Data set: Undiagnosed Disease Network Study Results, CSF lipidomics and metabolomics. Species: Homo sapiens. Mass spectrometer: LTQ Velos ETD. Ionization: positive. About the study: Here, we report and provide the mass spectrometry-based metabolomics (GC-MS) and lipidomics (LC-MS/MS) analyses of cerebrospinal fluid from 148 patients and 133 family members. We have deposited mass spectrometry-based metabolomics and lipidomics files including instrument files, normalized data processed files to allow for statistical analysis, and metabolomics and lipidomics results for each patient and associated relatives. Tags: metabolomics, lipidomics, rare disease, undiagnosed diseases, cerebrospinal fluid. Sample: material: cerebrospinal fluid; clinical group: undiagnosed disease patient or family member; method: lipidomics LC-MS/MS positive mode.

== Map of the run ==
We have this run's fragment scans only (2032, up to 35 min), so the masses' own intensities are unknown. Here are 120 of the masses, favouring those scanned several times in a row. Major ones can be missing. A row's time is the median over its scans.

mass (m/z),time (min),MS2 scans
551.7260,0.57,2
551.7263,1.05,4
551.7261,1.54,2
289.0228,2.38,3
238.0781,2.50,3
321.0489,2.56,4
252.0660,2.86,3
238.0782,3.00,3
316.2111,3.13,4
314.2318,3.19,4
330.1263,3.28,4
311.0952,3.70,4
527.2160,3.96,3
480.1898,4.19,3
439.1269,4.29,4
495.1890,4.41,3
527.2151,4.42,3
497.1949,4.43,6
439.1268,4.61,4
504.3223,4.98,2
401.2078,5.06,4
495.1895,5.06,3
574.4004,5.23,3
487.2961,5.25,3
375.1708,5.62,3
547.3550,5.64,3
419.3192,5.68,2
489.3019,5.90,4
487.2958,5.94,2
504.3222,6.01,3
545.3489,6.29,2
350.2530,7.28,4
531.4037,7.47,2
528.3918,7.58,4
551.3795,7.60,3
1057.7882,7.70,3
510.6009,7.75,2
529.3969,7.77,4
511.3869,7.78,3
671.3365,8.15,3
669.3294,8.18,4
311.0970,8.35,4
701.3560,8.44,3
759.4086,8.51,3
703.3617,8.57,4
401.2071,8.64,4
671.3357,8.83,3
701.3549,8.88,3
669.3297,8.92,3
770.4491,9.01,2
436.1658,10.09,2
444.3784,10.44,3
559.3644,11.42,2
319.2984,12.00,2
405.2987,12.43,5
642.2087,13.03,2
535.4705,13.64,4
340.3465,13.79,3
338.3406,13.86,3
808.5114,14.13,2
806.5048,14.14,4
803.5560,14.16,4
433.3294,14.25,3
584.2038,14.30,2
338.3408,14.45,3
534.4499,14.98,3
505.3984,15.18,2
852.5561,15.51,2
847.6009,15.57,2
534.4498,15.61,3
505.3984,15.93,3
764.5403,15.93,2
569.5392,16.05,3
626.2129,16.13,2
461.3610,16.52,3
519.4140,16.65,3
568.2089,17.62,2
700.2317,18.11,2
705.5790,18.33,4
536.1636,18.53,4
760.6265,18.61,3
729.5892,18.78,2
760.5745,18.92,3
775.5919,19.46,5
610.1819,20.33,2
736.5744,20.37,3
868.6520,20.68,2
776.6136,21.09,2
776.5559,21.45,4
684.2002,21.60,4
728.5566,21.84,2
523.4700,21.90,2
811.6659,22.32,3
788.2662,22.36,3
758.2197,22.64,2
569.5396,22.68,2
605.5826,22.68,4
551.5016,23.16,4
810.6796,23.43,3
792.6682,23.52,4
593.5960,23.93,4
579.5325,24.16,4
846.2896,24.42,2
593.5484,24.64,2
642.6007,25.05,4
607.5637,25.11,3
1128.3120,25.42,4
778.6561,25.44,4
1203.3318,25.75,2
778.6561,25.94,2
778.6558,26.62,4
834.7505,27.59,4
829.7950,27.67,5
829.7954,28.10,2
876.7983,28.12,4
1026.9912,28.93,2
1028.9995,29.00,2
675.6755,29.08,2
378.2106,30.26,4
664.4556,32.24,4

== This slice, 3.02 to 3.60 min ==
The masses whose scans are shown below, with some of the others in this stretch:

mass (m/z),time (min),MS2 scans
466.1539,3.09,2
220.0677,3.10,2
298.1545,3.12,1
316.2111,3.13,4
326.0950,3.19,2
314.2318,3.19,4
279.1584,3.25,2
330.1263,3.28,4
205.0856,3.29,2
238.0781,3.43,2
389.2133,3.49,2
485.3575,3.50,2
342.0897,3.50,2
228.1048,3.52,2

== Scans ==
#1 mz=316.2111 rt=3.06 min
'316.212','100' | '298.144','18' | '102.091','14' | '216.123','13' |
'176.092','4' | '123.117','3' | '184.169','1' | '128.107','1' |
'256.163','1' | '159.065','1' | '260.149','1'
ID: Peaks explained: 216.123 C10H18NO4+, 176.092 C7H14NO4+, 102.091 C5H12NO+. Best ion formula, uncertain: C16H30NO5+.

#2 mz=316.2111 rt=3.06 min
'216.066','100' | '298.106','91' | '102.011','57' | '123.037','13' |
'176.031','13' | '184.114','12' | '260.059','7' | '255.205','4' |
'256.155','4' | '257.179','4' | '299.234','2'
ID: Best ion formula, uncertain: C16H30NO5+. A better scan would help confirm this. Much of the strong signal is not assigned to this ion.

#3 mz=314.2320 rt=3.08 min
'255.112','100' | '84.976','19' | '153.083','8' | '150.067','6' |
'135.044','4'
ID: Ion formula C17H32NO4+; adduct and structure open. A better scan would help confirm this. Much of the strong signal is not assigned to this ion.

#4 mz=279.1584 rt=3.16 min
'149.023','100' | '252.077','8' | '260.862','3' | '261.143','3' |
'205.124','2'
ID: Ion C16H23O4+, likely [M+H]+ of C16H22O4; structure open. Class: Benzene and substituted derivatives.
Ranked candidates for C16H22O4 [M+H]+:
- Dibutyl phthalate, CCCCOC(=O)c1ccccc1C(=O)OCCCC (10%)
- Diisobutyl phthalate, CC(C)COC(=O)c1ccccc1C(=O)OCC(C)C (9%)
- Octyl hydrogen phthalate, CCCCCCCCOC(=O)c1ccccc1C(=O)O (8%)
- something else (73%)

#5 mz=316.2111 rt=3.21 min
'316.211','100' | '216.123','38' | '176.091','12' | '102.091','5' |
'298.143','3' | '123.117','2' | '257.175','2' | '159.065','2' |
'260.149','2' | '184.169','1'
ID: [M+H]+ of C16H29NO5; best candidate, uncertain: COC(=O)CCC(=O)OCCN1C(C)(C)CC(O)CC1(C)C.
Ranked candidates for C16H29NO5 [M+H]+:
- COC(=O)CCC(=O)OCCN1C(C)(C)CC(O)CC1(C)C (63%)
- C=C(CC(=O)OC)OOCCN1C(C)(C)CC(O)CC1(C)C (6%)
- COC(=O)CCC(=O)OCCN1C(C)(C)CCC(O)C1(C)C (3%)
- something else (28%)

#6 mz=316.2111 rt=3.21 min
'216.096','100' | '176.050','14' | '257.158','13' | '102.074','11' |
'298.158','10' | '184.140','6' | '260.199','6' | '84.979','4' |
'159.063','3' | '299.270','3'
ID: Ion formula C16H30NO5+; adduct and structure open. A better scan would help confirm this. Much of the strong signal is not assigned to this ion.

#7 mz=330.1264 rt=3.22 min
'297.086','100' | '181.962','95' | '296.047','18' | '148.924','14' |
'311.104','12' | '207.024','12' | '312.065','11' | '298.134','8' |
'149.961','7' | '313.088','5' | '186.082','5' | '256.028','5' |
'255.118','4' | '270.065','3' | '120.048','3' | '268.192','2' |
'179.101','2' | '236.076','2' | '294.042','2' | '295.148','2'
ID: Ion formula C17H20N3O2S+; adduct and structure open. A better scan would help confirm this.

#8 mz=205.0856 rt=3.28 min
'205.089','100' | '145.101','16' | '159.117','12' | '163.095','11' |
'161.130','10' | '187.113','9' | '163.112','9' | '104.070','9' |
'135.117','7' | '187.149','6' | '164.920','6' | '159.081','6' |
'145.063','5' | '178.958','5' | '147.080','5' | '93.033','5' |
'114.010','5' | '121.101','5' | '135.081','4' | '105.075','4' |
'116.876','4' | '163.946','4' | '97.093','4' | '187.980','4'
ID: Precursor loses CH2O2 to 159.081. By mass alone: 145.101 C11H13+, 135.081 C9H11O+.

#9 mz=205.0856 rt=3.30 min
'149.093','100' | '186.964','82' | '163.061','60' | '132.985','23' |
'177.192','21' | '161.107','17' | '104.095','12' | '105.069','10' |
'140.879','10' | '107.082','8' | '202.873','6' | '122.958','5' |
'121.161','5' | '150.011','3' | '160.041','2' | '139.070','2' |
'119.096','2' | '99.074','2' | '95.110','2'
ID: Best ion formula, uncertain: C12H13O3+. A better scan would help confirm this. Much of the strong signal is not assigned to this ion.

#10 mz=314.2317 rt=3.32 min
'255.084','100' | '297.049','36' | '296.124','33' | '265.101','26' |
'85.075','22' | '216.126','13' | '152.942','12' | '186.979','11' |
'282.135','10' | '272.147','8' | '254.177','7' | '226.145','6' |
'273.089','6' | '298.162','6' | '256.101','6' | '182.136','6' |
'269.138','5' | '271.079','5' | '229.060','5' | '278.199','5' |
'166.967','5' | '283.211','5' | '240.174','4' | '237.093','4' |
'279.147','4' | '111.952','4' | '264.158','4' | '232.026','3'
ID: Ion formula C17H32NO4+; adduct and structure open. A better scan would help confirm this. Much of the strong signal is not assigned to this ion.

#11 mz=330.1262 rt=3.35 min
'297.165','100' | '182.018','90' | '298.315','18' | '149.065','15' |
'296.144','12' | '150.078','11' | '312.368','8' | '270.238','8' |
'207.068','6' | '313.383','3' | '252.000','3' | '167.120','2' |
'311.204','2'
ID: Ion formula C17H20N3O2S+; adduct and structure open. A better scan would help confirm this.

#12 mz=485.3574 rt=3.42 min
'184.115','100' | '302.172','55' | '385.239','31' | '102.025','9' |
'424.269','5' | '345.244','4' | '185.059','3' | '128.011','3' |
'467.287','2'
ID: Best ion formula, uncertain: C26H49N2O6+. A better scan would help confirm this. Much of the strong signal is not assigned to this ion.

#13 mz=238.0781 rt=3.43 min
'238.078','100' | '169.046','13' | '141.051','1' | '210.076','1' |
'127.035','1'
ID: [M+H]+ of C11H9F2N3O; best candidate, uncertain: Fc1ccc(C2(Cn3cncn3)CO2)c(F)c1.
Ranked candidates for C11H9F2N3O [M+H]+:
- Fc1ccc(C2(Cn3cncn3)CO2)c(F)c1 (61%)
- something else (39%)

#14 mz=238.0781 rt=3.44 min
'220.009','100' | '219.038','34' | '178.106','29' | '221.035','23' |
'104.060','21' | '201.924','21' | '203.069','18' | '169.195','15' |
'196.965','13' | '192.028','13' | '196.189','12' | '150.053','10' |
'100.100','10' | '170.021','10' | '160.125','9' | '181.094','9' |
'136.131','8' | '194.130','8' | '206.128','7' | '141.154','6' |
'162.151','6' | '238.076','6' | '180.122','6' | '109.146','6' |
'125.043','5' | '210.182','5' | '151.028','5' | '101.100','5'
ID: Best ion formula, uncertain: C11H10F2N3O+. A better scan would help confirm this. Much of the strong signal is not assigned to this ion.

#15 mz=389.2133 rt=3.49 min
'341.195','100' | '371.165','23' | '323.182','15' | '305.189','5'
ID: Ion formula C23H33O3S+; adduct and structure open. A better scan would help confirm this.

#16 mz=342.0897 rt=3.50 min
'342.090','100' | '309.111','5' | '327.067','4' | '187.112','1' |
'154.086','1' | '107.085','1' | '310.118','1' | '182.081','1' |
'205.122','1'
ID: By mass alone: 107.085 C8H11+. Candidate ion formulas, none certain: C17H16N3O3S+, score 0.84. If right, neutral C17H15N3O3S, [M+H]+.

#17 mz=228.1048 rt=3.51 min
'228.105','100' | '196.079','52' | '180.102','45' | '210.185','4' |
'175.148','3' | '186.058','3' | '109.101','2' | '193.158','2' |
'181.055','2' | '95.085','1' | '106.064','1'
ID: Precursor loses CH4O to 196.079, CH4S to 180.102. Candidate ion formulas, none certain: C11H18NO2S+, score 0.88. If right, neutral C11H17NO2S, [M+H]+. If C11H18NO2S+: fragments: 196.079 C10H14NOS+, 186.058 C8H12NO2S+, 180.102 C10H14NO2+.

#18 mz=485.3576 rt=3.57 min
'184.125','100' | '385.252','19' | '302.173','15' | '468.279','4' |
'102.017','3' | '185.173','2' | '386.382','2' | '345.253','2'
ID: Ion C26H49N2O6+, likely [M+H]+ of C26H48N2O6; structure open. A better scan would help confirm this.
Ranked candidates for C26H48N2O6 [M+H]+:
- CC1(C)CC(OC(=O)CCC(=O)OC2CC(C)(C)N(CCO)C(C)(C)C2)CC(C)(C)N1CCO (40%)
- CCON1C(C)(C)CC(OC(=O)CCC(=O)OC2CC(C)(C)N(OCC)C(C)(C)C2)CC1(C)C (4%)
- something else (56%)

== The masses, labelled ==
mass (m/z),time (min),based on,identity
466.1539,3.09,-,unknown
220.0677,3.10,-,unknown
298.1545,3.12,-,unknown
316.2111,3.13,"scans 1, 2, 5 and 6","tentatively COC(=O)CCC(=O)OCCN1C(C)(C)CC(O)CC1(C)C, C16H29NO5 [M+H]+, usually a lab contaminant"
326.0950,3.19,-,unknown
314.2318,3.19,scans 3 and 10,probably C17H32NO4+ (the spectrum may be mixed)
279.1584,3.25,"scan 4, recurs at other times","probably C16H22O4 [M+H]+ (perhaps background, or a peak's tail)"
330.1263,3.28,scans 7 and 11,probably C17H20N3O2S+
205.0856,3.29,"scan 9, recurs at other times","tentatively C12H13O3+ (the spectrum may be mixed) (perhaps background, or a peak's tail)"
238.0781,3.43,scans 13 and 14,"tentatively Fc1ccc(C2(Cn3cncn3)CO2)c(F)c1, C11H9F2N3O [M+H]+"
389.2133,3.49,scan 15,probably C23H33O3S+
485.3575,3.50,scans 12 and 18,probably C26H48N2O6 [M+H]+
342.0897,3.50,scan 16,unknown
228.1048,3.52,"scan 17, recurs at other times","unknown (perhaps background, or a peak's tail)"